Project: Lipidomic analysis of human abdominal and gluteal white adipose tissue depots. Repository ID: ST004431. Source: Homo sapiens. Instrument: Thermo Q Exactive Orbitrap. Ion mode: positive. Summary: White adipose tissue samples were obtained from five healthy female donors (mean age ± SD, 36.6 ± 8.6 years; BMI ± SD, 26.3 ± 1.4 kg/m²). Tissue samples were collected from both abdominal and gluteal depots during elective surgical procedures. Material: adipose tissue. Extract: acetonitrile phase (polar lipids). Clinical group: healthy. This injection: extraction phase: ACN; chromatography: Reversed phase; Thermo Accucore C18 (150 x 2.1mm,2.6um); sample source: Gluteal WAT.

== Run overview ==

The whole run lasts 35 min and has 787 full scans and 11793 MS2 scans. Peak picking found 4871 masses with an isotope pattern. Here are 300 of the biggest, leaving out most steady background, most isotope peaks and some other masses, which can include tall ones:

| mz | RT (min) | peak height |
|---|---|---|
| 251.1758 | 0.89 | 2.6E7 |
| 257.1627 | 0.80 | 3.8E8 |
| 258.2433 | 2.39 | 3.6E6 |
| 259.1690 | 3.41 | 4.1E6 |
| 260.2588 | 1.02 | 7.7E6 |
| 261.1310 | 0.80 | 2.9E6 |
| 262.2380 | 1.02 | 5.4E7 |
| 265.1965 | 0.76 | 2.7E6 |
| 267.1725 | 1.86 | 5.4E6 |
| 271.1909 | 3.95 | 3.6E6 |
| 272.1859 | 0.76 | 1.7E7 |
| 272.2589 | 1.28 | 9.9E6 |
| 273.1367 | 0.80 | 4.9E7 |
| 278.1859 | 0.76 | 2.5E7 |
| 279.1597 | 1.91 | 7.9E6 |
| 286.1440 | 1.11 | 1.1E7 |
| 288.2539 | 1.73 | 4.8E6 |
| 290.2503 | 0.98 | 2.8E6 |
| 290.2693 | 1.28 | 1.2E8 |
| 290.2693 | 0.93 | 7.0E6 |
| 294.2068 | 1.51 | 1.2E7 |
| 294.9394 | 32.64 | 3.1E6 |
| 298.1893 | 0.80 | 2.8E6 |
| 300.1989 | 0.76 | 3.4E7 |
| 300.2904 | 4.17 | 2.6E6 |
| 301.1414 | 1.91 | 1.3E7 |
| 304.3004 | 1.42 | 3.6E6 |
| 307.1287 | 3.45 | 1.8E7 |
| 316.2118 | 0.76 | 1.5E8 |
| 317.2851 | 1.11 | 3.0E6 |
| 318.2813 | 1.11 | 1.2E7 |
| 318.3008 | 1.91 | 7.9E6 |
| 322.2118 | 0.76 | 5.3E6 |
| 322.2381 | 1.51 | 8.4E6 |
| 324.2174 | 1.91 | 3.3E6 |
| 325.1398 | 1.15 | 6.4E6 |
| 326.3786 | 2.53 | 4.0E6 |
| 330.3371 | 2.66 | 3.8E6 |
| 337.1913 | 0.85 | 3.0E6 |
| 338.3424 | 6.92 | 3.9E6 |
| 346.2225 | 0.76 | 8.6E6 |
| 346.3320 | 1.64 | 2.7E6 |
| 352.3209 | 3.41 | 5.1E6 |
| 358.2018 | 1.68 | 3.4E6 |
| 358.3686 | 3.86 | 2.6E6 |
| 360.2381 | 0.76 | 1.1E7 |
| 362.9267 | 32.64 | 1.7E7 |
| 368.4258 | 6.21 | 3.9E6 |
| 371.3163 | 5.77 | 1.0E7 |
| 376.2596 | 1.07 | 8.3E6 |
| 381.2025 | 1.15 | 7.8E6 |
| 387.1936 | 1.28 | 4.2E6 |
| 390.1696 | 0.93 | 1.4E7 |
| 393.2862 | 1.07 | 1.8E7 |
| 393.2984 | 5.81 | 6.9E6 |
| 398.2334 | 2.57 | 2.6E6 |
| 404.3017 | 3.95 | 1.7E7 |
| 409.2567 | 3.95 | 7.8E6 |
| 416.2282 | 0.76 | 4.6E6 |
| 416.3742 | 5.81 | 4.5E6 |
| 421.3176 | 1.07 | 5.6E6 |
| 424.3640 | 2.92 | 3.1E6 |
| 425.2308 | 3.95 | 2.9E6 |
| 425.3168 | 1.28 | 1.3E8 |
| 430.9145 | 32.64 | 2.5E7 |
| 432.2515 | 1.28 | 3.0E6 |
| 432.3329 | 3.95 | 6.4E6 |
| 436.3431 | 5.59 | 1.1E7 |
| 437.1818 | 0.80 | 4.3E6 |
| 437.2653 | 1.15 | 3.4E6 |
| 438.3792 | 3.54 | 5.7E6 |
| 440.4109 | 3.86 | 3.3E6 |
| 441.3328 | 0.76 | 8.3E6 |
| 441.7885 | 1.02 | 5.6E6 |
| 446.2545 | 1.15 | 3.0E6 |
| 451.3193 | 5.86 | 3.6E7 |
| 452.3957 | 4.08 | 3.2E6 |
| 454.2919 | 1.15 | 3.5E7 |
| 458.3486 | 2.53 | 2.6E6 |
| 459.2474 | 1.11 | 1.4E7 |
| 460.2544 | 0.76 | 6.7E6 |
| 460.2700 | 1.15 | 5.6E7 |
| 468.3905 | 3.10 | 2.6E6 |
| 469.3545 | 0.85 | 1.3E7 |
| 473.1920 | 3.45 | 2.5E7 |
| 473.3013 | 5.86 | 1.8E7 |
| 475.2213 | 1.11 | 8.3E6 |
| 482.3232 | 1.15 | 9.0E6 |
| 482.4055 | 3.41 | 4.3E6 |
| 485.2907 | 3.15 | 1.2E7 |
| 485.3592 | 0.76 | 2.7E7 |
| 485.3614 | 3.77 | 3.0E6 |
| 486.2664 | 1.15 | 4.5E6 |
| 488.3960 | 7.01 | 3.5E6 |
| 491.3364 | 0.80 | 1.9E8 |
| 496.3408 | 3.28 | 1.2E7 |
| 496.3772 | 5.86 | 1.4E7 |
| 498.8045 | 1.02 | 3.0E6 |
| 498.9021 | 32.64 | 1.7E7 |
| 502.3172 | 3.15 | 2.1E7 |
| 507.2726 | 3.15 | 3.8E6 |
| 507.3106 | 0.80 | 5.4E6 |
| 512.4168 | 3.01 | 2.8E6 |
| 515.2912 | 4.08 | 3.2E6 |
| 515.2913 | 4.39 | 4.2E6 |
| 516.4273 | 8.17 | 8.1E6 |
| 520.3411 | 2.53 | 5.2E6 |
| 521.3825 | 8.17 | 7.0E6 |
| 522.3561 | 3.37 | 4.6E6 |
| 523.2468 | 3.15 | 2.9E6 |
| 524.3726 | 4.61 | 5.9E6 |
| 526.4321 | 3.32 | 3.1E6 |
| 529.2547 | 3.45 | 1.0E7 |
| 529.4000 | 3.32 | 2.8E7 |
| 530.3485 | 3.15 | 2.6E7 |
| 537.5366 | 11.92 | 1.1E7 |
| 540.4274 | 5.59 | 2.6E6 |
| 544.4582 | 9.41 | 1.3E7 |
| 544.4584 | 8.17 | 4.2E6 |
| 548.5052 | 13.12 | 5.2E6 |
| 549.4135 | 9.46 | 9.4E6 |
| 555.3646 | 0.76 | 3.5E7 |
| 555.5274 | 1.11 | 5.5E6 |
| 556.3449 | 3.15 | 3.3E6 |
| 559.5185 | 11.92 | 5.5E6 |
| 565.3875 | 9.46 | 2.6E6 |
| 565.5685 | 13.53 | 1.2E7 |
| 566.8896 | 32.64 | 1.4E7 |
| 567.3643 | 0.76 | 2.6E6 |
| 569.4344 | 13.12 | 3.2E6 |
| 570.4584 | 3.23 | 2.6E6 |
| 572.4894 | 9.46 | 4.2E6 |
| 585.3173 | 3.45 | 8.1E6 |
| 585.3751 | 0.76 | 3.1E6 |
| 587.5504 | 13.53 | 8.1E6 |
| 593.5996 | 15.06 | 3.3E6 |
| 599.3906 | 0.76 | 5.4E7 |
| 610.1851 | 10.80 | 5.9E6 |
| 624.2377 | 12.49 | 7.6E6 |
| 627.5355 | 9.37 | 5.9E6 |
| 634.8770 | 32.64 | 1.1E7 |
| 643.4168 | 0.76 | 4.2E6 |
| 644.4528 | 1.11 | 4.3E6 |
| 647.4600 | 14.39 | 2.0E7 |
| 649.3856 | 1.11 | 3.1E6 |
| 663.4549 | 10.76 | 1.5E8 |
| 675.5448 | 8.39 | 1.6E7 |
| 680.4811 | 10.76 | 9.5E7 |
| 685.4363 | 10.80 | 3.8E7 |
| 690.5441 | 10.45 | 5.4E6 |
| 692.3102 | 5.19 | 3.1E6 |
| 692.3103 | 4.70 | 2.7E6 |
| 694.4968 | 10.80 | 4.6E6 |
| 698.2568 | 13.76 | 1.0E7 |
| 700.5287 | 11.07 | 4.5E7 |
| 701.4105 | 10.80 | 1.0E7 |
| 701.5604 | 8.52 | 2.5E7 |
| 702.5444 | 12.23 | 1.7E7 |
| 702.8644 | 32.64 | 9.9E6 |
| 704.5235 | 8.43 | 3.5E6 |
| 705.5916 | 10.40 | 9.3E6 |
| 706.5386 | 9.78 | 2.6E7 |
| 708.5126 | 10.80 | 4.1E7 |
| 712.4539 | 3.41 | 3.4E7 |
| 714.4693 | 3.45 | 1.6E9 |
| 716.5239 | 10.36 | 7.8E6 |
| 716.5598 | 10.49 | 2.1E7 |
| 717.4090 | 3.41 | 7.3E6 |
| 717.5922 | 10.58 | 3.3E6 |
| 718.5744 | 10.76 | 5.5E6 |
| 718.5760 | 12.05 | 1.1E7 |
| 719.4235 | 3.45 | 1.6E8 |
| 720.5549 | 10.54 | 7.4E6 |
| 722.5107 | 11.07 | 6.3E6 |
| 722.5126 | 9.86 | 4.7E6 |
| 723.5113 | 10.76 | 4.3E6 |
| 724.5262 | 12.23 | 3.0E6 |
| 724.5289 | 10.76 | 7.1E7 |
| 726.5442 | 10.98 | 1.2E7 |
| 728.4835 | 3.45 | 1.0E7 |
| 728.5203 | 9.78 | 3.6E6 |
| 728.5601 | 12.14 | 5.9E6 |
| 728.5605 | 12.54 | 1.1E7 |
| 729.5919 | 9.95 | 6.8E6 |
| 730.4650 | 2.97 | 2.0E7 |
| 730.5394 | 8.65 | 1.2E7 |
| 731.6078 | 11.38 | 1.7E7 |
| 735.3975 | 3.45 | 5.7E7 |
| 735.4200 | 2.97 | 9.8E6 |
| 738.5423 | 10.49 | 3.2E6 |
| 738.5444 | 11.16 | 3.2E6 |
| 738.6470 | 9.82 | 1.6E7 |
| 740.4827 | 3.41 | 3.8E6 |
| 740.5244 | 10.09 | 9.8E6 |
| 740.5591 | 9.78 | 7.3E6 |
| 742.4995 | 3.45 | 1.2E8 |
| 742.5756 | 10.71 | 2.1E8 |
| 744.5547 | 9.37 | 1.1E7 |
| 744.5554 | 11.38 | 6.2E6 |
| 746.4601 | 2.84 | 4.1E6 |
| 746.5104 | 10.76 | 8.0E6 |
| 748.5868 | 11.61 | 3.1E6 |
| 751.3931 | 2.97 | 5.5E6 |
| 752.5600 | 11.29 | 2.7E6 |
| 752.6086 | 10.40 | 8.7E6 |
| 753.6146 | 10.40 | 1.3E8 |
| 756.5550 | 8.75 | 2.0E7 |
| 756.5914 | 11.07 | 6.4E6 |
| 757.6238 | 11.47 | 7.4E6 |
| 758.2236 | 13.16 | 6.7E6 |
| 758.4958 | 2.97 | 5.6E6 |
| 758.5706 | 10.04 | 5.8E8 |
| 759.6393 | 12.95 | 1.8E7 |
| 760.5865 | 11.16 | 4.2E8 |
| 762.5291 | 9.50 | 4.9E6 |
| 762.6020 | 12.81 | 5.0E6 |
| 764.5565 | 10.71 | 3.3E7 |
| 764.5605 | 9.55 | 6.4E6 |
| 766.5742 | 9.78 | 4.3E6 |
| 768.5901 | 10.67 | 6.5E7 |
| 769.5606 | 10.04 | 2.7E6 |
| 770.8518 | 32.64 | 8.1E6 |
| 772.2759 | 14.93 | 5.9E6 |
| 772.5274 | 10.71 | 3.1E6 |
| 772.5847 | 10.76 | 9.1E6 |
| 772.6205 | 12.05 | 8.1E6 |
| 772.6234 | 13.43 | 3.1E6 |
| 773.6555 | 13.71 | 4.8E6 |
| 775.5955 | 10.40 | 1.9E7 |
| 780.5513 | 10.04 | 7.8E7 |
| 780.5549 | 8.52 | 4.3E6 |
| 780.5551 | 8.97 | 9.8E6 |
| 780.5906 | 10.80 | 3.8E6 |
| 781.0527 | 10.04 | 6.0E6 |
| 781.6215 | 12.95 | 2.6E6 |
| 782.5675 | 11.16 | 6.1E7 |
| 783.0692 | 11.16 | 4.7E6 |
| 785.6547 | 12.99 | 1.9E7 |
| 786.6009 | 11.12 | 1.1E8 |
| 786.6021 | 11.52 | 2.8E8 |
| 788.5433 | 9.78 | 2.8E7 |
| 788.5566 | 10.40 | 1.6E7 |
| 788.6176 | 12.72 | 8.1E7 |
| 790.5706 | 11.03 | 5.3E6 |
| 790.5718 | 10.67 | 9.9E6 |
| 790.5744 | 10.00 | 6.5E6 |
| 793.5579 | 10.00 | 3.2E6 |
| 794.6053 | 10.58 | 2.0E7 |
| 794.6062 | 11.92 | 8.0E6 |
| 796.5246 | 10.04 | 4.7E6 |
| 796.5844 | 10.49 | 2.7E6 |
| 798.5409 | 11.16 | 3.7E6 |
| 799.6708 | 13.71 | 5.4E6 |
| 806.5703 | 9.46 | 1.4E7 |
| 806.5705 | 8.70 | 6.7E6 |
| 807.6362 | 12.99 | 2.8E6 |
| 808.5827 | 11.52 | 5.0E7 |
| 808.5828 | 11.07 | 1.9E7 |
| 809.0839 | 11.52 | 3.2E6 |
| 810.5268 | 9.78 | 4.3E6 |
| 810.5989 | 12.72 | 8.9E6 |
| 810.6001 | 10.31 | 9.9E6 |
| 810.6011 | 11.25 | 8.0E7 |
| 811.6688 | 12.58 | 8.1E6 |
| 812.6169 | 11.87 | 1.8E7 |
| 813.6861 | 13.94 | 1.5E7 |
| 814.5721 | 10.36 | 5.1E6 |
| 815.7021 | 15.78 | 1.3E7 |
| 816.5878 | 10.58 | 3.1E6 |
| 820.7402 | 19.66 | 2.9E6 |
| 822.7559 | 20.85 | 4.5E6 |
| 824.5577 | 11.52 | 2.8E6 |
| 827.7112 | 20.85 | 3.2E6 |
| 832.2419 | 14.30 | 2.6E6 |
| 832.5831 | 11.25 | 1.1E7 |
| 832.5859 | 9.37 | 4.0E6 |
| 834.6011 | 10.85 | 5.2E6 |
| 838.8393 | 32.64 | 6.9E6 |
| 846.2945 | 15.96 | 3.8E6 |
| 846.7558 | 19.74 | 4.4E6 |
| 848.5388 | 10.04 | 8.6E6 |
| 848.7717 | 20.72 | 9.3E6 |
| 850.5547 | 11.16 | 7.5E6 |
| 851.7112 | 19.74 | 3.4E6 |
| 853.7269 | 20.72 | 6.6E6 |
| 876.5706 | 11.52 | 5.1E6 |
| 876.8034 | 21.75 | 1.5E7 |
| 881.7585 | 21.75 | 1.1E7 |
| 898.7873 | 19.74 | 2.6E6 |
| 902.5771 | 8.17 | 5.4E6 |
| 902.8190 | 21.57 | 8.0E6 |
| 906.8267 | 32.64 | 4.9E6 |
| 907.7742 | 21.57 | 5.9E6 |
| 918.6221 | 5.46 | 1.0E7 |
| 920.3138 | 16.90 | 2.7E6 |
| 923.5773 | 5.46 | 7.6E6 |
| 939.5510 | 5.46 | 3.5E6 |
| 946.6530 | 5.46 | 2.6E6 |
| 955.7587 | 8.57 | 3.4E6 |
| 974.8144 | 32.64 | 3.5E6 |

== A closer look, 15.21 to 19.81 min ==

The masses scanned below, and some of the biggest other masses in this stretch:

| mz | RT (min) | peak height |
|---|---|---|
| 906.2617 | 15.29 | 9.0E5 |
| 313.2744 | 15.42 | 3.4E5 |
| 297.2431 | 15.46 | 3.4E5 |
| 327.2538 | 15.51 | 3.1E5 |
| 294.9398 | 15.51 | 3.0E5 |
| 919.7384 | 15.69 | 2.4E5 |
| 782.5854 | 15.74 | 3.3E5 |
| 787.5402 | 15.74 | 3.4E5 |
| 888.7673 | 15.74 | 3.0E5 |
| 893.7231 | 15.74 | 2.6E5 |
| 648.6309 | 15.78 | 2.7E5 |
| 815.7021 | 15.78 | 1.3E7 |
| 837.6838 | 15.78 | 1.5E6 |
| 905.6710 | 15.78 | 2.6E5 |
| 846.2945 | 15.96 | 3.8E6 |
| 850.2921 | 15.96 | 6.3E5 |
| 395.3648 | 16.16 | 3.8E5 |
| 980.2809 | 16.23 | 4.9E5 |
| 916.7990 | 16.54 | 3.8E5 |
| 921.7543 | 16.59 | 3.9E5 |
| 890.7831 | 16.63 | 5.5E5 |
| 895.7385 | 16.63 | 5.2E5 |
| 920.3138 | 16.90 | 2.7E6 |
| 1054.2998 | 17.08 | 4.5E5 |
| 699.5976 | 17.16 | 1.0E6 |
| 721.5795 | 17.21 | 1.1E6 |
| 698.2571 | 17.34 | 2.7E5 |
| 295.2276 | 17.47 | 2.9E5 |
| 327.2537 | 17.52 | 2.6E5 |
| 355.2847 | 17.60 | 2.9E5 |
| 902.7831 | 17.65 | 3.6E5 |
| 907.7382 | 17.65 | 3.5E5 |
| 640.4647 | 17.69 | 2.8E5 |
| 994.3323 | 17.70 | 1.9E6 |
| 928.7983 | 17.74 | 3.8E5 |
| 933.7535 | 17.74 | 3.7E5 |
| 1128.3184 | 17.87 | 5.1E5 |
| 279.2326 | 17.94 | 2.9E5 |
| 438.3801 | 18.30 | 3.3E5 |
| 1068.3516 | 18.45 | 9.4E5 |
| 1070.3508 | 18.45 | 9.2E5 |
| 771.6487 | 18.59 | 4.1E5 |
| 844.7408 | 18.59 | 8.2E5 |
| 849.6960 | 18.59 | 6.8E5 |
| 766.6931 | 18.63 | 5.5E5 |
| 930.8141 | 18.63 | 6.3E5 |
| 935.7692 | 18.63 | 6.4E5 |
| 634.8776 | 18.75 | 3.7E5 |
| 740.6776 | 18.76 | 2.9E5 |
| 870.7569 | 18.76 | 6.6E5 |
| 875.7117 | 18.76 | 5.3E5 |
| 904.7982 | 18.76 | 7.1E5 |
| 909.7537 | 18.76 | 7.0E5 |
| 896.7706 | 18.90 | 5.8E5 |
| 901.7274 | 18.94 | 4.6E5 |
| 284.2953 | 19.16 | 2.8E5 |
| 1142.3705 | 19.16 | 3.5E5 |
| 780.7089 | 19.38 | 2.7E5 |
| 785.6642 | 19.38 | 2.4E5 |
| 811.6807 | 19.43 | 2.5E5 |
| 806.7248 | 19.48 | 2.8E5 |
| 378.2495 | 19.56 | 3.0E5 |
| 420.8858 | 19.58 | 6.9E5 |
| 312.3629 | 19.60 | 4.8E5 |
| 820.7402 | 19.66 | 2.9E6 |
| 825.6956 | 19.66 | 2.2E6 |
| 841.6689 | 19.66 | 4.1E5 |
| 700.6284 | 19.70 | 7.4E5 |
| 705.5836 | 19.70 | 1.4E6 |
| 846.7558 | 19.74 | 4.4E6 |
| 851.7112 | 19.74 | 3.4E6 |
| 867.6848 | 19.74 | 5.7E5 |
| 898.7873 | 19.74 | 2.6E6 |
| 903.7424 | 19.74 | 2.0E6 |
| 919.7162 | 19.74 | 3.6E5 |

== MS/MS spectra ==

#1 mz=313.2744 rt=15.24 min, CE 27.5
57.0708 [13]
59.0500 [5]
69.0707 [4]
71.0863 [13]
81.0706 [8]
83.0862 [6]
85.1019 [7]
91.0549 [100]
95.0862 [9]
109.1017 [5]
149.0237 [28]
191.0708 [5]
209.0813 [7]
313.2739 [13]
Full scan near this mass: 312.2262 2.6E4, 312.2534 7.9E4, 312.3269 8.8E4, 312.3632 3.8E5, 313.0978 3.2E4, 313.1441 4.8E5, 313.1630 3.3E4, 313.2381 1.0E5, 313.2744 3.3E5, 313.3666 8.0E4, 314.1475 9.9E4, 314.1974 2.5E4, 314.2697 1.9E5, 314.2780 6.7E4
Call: Tentatively the lipid MG 16:0 (C19H38O4, [M+H-H2O]+). (p = 0.55) The spectrum may be mixed.
Peak formulas, by exact mass: 313.2739 precursor; 109.1017 C8H13+; 95.0862 C7H11+; 91.0549 C7H7+; 85.1019 C6H13+; 83.0862 C6H11+; 81.0706 C6H9+; 71.0863 C5H11+; 69.0707 C5H9+; 59.0500 C3H7O+; 57.0708 C4H9+

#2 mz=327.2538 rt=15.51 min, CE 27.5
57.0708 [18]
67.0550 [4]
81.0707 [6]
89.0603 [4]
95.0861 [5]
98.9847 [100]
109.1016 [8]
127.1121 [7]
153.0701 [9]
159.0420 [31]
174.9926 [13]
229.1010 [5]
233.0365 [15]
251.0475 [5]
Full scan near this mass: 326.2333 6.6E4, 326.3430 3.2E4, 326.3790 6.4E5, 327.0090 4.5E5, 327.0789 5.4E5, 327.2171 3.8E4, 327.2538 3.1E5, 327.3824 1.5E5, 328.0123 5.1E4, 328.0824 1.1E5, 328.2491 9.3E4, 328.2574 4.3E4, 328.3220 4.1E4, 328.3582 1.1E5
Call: Ion formula C19H35O4+; adduct and structure open. May be an in-source fragment. The spectrum may be mixed.

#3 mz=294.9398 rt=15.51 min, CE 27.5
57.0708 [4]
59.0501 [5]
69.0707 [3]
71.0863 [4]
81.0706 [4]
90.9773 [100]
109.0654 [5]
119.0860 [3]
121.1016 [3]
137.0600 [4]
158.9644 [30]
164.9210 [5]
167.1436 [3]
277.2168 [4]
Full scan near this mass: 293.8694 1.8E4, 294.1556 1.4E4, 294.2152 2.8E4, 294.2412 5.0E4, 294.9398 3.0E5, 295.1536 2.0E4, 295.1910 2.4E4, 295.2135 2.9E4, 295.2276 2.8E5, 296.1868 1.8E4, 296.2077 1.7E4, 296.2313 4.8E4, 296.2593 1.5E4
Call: Reads as salt cluster ion. A better scan would help confirm this. (p = 0.78) The spectrum may be mixed.

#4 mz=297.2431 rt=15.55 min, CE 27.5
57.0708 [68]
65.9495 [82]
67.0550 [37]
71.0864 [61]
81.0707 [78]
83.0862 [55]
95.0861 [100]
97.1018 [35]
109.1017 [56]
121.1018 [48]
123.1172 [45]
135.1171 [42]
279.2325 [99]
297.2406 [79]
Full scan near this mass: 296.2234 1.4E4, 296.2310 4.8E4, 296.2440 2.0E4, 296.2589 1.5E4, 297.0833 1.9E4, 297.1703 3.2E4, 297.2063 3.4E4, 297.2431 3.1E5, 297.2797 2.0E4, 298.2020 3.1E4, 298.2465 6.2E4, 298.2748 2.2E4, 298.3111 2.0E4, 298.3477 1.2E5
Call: Mass differences fit H2O to 279.2325. Small ions: 135.1171 C10H15+, 123.1172 C9H15+, 121.1018 C9H13+, 109.1017 C8H13+, 97.1018 C7H13+, 95.0861 C7H11+, 83.0862 C6H11+, 81.0707 C6H9+, 71.0864 C5H11+, 67.0550 C5H7+. Formula: undetermined. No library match.

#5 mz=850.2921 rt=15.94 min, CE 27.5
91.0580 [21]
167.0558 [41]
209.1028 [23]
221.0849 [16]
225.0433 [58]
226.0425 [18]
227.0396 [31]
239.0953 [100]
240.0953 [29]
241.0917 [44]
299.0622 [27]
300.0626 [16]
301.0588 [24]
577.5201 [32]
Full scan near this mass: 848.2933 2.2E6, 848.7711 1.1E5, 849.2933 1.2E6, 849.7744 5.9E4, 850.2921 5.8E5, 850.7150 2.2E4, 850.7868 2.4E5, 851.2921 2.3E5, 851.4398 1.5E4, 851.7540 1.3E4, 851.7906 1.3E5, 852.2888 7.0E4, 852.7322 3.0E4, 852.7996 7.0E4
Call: Formula: undetermined. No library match.

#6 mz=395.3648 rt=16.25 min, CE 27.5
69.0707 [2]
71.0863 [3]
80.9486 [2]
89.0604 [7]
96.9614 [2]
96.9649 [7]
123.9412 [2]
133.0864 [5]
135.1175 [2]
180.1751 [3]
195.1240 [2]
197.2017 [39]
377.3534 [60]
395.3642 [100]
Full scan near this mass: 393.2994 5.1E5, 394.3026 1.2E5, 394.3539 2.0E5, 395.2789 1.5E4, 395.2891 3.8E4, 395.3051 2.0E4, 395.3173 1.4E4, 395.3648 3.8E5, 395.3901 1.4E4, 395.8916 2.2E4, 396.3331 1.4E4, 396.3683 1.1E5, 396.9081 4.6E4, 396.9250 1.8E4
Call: Best ion formula, uncertain: C24H47N2O2+. (p = 0.78).
Peak formulas, by exact mass: 395.3642 precursor; 377.3534 C24H45N2O+ (H2O lost); 197.2017 C12H25N2+; 180.1751 C12H22N+; 135.1175 C10H15+; 71.0863 C5H11+
Chance of each structure for C24H46N2O2 [M+H]+: 1,14-diazacyclohexacosane-2,15-dione, O=C1CCCCCCCCCCCNC(=O)CCCCCCCCCCCN1 (0.35); none of these (0.65)

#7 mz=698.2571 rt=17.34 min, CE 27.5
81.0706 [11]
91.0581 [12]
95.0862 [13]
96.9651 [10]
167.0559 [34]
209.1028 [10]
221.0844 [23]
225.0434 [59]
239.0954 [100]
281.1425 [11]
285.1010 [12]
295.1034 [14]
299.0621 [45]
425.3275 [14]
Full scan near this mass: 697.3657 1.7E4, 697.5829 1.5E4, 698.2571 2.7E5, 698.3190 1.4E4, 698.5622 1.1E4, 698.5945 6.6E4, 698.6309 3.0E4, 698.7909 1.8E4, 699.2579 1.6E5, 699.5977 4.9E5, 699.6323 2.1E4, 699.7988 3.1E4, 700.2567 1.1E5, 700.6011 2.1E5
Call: Reads as siloxane background ion. (p = 0.95)

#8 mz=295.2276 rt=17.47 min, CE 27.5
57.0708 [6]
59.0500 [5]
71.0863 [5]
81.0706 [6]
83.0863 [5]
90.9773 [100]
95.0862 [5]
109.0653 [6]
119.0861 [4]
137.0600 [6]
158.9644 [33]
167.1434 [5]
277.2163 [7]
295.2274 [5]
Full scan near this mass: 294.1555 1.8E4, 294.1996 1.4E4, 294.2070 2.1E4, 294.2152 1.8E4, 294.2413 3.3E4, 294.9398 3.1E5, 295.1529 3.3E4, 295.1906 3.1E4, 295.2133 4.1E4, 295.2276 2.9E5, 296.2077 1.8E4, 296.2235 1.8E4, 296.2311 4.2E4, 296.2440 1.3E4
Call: Likely formula C18H30O3 ([M+H]+, ion C18H31O3+). Much of the strong signal is not assigned to this ion. The spectrum may be mixed.

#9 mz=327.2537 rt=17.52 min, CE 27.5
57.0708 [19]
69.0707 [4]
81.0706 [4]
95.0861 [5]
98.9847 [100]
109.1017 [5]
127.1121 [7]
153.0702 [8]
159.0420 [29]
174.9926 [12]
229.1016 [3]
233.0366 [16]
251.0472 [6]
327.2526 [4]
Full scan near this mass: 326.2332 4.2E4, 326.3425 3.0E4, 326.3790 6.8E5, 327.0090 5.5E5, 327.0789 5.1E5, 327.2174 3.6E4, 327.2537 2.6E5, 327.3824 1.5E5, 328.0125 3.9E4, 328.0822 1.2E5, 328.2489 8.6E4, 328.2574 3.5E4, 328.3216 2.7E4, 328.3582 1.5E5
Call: Ion formula C19H35O4+; adduct and structure open. May be an in-source fragment. The spectrum may be mixed.

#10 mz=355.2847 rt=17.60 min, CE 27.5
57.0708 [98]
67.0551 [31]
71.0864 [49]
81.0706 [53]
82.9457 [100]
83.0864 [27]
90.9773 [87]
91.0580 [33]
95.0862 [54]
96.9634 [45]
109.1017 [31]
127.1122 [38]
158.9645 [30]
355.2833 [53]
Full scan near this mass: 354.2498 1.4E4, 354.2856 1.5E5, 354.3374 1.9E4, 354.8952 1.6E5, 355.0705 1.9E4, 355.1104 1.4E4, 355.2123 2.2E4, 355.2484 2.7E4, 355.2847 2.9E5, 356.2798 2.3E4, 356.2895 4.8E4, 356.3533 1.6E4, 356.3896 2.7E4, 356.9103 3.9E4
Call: Small ions: 127.1122 C8H15O+, 109.1017 C8H13+, 95.0862 C7H11+, 83.0864 C6H11+, 81.0706 C6H9+. Formula: undetermined. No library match.

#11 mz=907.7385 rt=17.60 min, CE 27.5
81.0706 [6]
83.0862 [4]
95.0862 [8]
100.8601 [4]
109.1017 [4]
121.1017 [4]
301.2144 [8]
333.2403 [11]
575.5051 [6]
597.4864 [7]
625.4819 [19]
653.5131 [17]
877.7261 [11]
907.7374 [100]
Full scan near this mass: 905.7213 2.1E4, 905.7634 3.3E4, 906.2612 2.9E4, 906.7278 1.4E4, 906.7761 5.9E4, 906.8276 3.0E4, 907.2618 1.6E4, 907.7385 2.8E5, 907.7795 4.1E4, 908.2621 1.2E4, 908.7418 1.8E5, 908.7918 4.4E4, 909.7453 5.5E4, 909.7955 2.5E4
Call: Small ions: 121.1017 C9H13+, 109.1017 C8H13+, 95.0862 C7H11+, 83.0862 C6H11+, 81.0706 C6H9+. Formula: undetermined. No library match.

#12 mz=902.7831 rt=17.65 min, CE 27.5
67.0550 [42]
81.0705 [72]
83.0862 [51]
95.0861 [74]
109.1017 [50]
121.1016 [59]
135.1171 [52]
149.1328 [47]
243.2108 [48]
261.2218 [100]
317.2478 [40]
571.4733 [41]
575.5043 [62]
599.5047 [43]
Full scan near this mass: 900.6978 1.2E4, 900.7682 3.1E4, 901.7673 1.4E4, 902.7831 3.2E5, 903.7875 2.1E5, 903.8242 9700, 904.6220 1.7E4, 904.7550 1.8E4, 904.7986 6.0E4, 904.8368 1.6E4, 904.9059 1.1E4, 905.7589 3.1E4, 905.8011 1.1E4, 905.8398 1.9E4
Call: Small ions: 149.1328 C11H17+, 135.1171 C10H15+, 121.1016 C9H13+, 109.1017 C8H13+, 95.0861 C7H11+, 83.0862 C6H11+, 81.0705 C6H9+, 67.0550 C5H7+. Formula: undetermined. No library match.

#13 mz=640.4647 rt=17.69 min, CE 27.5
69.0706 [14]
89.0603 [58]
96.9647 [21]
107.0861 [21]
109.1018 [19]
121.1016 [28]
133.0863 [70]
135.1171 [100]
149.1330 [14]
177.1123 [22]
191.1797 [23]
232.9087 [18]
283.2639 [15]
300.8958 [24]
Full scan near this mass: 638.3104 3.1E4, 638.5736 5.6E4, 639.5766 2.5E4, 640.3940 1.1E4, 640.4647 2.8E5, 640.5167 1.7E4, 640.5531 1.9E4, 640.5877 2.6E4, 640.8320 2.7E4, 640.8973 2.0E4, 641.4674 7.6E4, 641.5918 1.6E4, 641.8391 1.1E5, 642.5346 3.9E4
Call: Best ion formula, uncertain: C32H66NO11+. This spectrum alone may not be enough to confirm it. (p = 0.79).
Peak formulas, by exact mass: 283.2639 C18H35O2+; 191.1797 C14H23+; 177.1123 C8H17O4+; 149.1330 C11H17+; 135.1171 C10H15+; 133.0863 C6H13O3+; 121.1016 C9H13+; 109.1018 C8H13+; 107.0861 C8H11+; 89.0603 C4H9O2+; 69.0706 C5H9+

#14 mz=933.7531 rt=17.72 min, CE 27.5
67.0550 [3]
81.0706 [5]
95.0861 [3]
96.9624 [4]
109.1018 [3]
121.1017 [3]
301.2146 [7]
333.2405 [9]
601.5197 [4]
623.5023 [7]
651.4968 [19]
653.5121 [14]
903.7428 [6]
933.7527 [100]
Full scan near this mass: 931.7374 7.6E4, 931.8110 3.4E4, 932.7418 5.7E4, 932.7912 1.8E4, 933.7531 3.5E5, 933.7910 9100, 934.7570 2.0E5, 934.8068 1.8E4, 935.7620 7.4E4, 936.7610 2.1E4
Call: Mass differences fit CH2O to 903.7428. Small ions: 121.1017 C9H13+, 109.1018 C8H13+, 95.0861 C7H11+, 81.0706 C6H9+, 67.0550 C5H7+. Formula: undetermined. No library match.

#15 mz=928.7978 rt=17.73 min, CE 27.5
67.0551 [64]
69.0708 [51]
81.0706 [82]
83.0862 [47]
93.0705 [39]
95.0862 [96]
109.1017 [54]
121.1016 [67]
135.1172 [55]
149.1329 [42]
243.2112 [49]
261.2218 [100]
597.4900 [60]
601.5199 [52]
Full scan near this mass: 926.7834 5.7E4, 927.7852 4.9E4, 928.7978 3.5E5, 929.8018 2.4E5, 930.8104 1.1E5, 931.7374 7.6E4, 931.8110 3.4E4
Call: Best ion formula, uncertain: C58H106NO7+. (p = 0.59).
Peak formulas, by exact mass: 601.5199 C39H69O4+; 597.4900 C39H65O4+; 261.2218 C18H29O+; 243.2112 C18H27+; 149.1329 C11H17+; 135.1172 C10H15+; 121.1016 C9H13+; 109.1017 C8H13+; 95.0862 C7H11+; 93.0705 C7H9+; 83.0862 C6H11+; 81.0706 C6H9+; 69.0708 C5H9+; 67.0551 C5H7+

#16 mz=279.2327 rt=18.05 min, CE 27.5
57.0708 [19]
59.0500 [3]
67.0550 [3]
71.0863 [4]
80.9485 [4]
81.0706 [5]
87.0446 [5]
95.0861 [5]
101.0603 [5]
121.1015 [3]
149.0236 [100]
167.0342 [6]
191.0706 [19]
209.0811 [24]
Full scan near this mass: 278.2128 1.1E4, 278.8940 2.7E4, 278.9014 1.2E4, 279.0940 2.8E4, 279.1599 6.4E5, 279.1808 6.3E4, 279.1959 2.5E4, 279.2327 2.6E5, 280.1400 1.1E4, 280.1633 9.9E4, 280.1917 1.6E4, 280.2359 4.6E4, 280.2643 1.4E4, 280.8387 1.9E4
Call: Ion formula C18H31O2+; adduct and structure open. Another ion of the same compound would help confirm this. Much of the strong signal is not assigned to this ion. The spectrum may be mixed.

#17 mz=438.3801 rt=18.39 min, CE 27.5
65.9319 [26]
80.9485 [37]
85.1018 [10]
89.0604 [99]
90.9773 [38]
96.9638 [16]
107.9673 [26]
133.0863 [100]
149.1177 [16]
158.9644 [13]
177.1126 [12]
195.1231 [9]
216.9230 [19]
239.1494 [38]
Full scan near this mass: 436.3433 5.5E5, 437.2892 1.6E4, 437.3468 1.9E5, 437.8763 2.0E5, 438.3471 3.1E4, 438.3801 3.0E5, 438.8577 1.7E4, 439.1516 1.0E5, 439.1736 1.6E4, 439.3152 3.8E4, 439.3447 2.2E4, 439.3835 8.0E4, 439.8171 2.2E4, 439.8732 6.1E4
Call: Likely formula C23H48O6 ([M+NH4]+, ion C23H52NO6+). (p = 0.90). Class: Organooxygen compounds.
Peak formulas, by exact mass: 239.1494 C10H23O6+; 195.1231 C8H19O5+; 149.1177 C7H17O3+; 85.1018 C6H13+

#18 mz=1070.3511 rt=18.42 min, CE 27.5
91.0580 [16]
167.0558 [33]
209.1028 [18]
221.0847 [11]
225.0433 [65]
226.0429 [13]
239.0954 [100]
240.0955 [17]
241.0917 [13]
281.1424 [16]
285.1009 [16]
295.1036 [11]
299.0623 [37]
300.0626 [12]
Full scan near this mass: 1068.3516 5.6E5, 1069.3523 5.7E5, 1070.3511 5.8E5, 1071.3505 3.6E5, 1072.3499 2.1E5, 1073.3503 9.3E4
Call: Reads as siloxane background ion. (p = 0.95)

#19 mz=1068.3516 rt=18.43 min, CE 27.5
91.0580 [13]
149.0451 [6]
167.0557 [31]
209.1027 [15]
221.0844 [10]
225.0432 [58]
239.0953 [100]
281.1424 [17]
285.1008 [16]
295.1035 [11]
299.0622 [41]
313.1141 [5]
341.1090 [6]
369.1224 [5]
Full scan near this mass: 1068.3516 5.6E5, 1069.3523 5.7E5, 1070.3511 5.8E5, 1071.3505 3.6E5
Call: Reads as siloxane background ion. (p = 0.95)

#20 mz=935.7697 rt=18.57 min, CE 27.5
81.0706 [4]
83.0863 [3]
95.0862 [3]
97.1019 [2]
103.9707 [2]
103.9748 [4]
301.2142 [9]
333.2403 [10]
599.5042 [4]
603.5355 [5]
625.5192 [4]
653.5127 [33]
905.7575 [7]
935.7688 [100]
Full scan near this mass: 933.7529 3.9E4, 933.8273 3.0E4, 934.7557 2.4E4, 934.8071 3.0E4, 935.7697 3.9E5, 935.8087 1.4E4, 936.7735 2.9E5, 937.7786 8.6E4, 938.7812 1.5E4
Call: Best ion formula, uncertain: C58H104NaO7+.
Peak formulas, by exact mass: 935.7688 precursor; 653.5127 C40H70NaO5+; 625.5192 C39H70NaO4+; 301.2142 C18H30NaO2+; 97.1019 C7H13+; 95.0862 C7H11+; 83.0863 C6H11+; 81.0706 C6H9+

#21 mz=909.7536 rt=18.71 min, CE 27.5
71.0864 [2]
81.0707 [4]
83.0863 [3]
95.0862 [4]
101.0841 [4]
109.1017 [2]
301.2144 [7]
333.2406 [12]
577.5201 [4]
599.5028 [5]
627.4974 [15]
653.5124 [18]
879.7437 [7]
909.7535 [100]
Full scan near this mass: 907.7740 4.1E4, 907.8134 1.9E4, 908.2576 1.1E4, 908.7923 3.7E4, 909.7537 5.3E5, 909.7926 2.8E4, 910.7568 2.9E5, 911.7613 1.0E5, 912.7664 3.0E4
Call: Likely formula C56H102O7 ([M+Na]+, ion C56H102NaO7+). (p = 0.92). Class: Glycerolipids.
Peak formulas, by exact mass: 909.7535 precursor; 879.7437 C55H100NaO6+ (CH2O lost); 653.5124 C40H70NaO5+; 627.4974 C38H68NaO5+; 599.5028 C37H68NaO4+; 333.2406 C19H34NaO3+; 301.2144 C18H30NaO2+; 109.1017 C8H13+; 95.0862 C7H11+; 83.0863 C6H11+; 81.0707 C6H9+; 71.0864 C5H11+

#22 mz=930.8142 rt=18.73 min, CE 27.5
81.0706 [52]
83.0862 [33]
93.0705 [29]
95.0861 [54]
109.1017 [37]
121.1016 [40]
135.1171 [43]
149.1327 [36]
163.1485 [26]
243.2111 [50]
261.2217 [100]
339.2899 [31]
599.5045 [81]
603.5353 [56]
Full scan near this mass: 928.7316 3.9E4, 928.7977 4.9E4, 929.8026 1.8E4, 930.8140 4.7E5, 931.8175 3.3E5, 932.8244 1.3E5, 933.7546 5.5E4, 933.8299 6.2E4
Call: Best ion formula, uncertain: C58H108NO7+.
Peak formulas, by exact mass: 603.5353 C39H71O4+; 599.5045 C39H67O4+; 339.2899 C21H39O3+; 261.2217 C18H29O+; 243.2111 C18H27+; 163.1485 C12H19+; 149.1327 C11H17+; 135.1171 C10H15+; 121.1016 C9H13+; 109.1017 C8H13+; 95.0861 C7H11+; 93.0705 C7H9+; 83.0862 C6H11+; 81.0706 C6H9+

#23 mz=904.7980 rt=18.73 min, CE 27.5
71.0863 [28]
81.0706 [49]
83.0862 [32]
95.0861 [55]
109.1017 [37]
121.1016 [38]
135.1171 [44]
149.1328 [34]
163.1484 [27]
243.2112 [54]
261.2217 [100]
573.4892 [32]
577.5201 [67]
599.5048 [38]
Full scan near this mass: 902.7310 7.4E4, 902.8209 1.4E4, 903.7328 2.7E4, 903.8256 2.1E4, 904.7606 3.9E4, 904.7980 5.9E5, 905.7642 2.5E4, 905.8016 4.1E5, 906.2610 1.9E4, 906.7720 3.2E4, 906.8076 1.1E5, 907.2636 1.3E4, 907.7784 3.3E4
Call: Appears at about the same time as scan 21, and the two masses fit one molecule, C56H102O7, as [M+Na]+ there and [M+NH4]+ here. The ion is then C56H106NO7+.
Peak formulas, by exact mass: 577.5201 C37H69O4+; 573.4892 C37H65O4+; 261.2217 C18H29O+; 243.2112 C18H27+; 163.1484 C12H19+; 149.1328 C11H17+; 135.1171 C10H15+; 121.1016 C9H13+; 109.1017 C8H13+; 95.0861 C7H11+; 83.0862 C6H11+; 81.0706 C6H9+; 71.0863 C5H11+

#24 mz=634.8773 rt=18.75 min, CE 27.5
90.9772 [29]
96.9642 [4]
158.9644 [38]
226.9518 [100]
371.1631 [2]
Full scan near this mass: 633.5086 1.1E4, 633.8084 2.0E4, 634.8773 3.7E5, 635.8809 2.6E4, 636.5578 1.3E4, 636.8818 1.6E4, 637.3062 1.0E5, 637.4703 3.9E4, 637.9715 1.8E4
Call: Reads as salt cluster ion. (p = 0.80)

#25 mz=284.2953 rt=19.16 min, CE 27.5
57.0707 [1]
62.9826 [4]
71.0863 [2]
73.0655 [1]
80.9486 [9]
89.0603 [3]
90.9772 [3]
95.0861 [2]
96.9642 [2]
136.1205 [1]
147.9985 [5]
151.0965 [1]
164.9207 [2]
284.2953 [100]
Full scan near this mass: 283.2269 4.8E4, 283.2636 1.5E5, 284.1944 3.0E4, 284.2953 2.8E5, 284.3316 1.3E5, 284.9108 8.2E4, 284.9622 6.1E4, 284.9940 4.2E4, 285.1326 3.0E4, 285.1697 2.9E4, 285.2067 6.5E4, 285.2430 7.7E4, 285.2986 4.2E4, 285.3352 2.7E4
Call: Best ion formula, uncertain: C18H38NO+. This spectrum alone may not be enough to confirm it. The spectrum may be mixed.

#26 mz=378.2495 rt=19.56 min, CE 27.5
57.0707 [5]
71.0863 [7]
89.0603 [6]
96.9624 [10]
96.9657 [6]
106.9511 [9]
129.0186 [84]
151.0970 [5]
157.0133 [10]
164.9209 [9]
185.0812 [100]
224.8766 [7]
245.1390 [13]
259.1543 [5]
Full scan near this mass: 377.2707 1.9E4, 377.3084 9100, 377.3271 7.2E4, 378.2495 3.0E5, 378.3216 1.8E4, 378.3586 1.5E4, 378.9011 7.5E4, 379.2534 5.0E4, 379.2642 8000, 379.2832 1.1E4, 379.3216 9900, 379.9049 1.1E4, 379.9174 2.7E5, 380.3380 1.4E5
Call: [M+NH4]+ of C18H32O7, probably Tributyl citrate, CCCCOC(=O)CC(O)(CC(=O)OCCCC)C(=O)OCCCC. (p = 0.71). Class: Carboxylic acids and derivatives.
Peak formulas, by exact mass: 259.1543 C13H23O5+; 245.1390 C12H21O5+ (piece *C(O)(CC(=O)OCCCC)C(=O)OCCCC); 185.0812 C9H13O4+; 157.0133 C6H5O5+; 151.0970 C6H15O4+; 129.0186 C5H5O4+; 89.0603 C4H9O2+; 71.0863 C5H11+; 57.0707 C4H9+ (piece *CCCC)
Chance of each structure for C18H32O7 [M+NH4]+: Tributyl citrate, CCCCOC(=O)CC(O)(CC(=O)OCCCC)C(=O)OCCCC (0.71); tris(2-methylpropyl) 2-hydroxypropane-1,2,3-tricarboxylate, CC(C)COC(=O)CC(O)(CC(=O)OCC(C)C)C(=O)OCC(C)C (0.05); dibutyl 2-(1-butylperoxyethenyl)-2-hydroxybutanedioate, C=C(OOCCCC)C(O)(CC(=O)OCCCC)C(=O)OCCCC (0.03); none of these (0.21)

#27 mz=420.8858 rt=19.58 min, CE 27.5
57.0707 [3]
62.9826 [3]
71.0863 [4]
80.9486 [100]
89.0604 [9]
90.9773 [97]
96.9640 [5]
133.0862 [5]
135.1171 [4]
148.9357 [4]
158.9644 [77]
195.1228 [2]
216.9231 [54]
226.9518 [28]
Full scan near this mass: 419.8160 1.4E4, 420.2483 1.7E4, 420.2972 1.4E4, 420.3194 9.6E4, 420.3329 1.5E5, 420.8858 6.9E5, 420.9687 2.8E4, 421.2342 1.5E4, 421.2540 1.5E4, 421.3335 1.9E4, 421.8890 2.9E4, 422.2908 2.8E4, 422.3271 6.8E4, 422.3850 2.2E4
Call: Reads as inorganic or metal-containing ion. (p = 0.80)

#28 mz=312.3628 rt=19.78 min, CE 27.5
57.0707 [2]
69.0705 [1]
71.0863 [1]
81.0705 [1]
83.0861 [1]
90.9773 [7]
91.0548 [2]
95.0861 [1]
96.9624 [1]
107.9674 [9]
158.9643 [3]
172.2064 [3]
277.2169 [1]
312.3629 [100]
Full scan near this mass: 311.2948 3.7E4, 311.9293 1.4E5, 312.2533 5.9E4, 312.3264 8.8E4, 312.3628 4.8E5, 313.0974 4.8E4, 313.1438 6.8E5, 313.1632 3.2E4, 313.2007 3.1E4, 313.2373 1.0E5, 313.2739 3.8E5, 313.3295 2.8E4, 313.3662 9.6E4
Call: Best ion formula, uncertain: C21H46N+. A better scan would help confirm this.

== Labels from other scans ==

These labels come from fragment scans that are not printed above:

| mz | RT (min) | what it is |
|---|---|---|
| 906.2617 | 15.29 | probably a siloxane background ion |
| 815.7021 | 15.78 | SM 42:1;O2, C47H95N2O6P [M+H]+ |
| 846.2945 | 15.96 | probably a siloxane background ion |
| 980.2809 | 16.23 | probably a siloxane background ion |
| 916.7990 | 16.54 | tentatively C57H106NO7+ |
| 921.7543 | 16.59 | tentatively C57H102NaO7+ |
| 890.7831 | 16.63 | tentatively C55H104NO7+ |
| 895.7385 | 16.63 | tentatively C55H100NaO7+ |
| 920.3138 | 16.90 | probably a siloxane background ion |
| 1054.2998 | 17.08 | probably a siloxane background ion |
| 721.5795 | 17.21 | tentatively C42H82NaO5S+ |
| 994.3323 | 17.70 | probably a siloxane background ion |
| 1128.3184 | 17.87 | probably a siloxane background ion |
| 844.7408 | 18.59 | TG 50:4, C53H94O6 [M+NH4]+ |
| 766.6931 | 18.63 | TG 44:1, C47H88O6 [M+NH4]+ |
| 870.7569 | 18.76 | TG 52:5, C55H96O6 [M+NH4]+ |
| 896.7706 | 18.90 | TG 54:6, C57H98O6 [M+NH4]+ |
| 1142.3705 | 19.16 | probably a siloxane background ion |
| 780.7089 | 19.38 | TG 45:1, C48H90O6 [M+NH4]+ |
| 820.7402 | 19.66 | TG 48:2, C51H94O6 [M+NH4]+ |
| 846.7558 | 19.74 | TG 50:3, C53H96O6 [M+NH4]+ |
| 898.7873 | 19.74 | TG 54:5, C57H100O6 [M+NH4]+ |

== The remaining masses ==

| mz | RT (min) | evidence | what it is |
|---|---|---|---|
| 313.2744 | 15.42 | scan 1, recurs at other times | tentatively MG 16:0, C19H38O4 [M+H-H2O]+ (the spectrum may be mixed) (perhaps background, or a peak's tail) |
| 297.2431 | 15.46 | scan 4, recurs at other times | unknown (perhaps background, or a peak's tail) |
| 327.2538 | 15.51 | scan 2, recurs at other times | probably C19H35O4+ (the spectrum may be mixed) (perhaps background, or a peak's tail) |
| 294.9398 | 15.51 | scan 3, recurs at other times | probably a salt cluster ion (perhaps background, or a peak's tail) |
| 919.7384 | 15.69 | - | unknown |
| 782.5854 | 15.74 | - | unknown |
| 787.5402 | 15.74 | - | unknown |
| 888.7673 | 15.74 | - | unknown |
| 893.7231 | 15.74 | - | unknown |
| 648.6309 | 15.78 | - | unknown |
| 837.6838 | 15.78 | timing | probably [M+Na]+ of the molecule that gives 815.7021 (SM 42:1;O2) |
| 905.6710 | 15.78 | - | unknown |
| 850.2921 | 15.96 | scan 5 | unknown |
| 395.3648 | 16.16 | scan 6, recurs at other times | tentatively C24H47N2O2+ (perhaps background, or a peak's tail) |
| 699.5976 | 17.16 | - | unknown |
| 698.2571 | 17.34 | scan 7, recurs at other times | probably a siloxane background ion (perhaps background, or a peak's tail) |
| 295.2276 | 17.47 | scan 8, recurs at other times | probably C18H30O3 [M+H]+ (the spectrum may be mixed) (perhaps background, or a peak's tail) |
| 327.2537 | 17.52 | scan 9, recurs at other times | probably C19H35O4+ (the spectrum may be mixed) (perhaps background, or a peak's tail) |
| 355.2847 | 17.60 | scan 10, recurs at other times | unknown (perhaps background, or a peak's tail) |
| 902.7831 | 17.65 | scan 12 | unknown |
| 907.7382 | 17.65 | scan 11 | unknown |
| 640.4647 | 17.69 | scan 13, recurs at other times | tentatively C32H66NO11+ (perhaps background, or a peak's tail) |
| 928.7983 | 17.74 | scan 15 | tentatively C58H106NO7+ |
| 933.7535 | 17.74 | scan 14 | unknown |
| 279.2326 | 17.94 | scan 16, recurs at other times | probably C18H31O2+ (the spectrum may be mixed) (perhaps background, or a peak's tail) |
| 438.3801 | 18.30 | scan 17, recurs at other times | probably C23H48O6 [M+NH4]+ (perhaps background, or a peak's tail) |
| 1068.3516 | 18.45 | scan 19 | probably a siloxane background ion |
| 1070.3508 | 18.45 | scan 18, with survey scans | probably an isotope peak of 1068.3516 |
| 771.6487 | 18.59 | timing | probably [M+Na]+ of the molecule that gives 766.6931 (TG 44:1) |
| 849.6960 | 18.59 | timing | probably [M+Na]+ of the molecule that gives 844.7408 (TG 50:4) |
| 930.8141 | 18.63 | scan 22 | tentatively C58H108NO7+ |
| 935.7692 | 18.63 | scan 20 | tentatively C58H104NaO7+ |
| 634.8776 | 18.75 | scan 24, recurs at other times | probably a salt cluster ion (perhaps background, or a peak's tail) |
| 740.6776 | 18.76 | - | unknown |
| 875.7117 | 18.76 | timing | probably [M+Na]+ of the molecule that gives 870.7569 (TG 52:5) |
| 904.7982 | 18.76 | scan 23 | probably C56H102O7 [M+NH4]+ |
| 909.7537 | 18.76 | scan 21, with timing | probably [M+Na]+ of the molecule that gives 904.7982 (C56H102O7) |
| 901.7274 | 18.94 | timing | probably [M+Na]+ of the molecule that gives 896.7706 (TG 54:6) |
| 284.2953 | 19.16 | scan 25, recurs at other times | tentatively C18H38NO+ (the spectrum may be mixed) (perhaps background, or a peak's tail) |
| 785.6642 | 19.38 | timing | probably [M+Na]+ of the molecule that gives 780.7089 (TG 45:1) |
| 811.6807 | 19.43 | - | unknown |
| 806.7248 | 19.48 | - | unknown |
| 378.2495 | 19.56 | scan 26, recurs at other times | likely Tributyl citrate, C18H32O7 [M+NH4]+, usually a lab contaminant (perhaps background, or a peak's tail) |
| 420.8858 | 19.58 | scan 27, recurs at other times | probably an inorganic or metal-containing ion (perhaps background, or a peak's tail) |
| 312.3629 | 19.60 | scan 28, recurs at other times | tentatively C21H46N+ (perhaps background, or a peak's tail) |
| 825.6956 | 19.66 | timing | probably [M+Na]+ of the molecule that gives 820.7402 (TG 48:2) |
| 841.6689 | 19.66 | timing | probably [M+K]+ of the molecule that gives 820.7402 (TG 48:2) |
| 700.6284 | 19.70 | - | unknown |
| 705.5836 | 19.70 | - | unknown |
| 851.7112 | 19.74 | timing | probably [M+Na]+ of the molecule that gives 846.7558 (TG 50:3) |
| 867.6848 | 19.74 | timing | probably [M+K]+ of the molecule that gives 846.7558 (TG 50:3) |
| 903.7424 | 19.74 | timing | probably [M+Na]+ of the molecule that gives 898.7873 (TG 54:5) |
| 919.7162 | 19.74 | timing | probably [M+K]+ of the molecule that gives 898.7873 (TG 54:5) |

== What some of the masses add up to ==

- At 15.78 min, 2 masses probably come from one molecule, SM 42:1;O2 (C47H95N2O6P): 815.7021 [M+H]+ and 837.6838 [M+Na]+.
- At 18.59 min, 2 masses probably come from one molecule, TG 50:4 (C53H94O6): 844.7408 [M+NH4]+ and 849.6960 [M+Na]+.
- At 18.63 min, 2 masses probably come from one molecule, TG 44:1 (C47H88O6): 766.6931 [M+NH4]+ and 771.6487 [M+Na]+.
- At 18.76 min, 2 masses probably come from one molecule, TG 52:5 (C55H96O6): 870.7569 [M+NH4]+ and 875.7117 [M+Na]+.
- At 18.76 min, 2 masses probably come from one molecule, C56H102O7: 904.7982 [M+NH4]+ and 909.7537 [M+Na]+.
- At 18.90 min, 2 masses probably come from one molecule, TG 54:6 (C57H98O6): 896.7706 [M+NH4]+ and 901.7274 [M+Na]+.
- At 19.38 min, 2 masses probably come from one molecule, TG 45:1 (C48H90O6): 780.7089 [M+NH4]+ and 785.6642 [M+Na]+.
- At 19.66 min, 3 masses probably come from one molecule, TG 48:2 (C51H94O6): 820.7402 [M+NH4]+, 825.6956 [M+Na]+ and 841.6689 [M+K]+.
- At 19.74 min, 3 masses probably come from one molecule, TG 50:3 (C53H96O6): 846.7558 [M+NH4]+, 851.7112 [M+Na]+ and 867.6848 [M+K]+.
- At 19.74 min, 3 masses probably come from one molecule, TG 54:5 (C57H100O6): 898.7873 [M+NH4]+, 903.7424 [M+Na]+ and 919.7162 [M+K]+.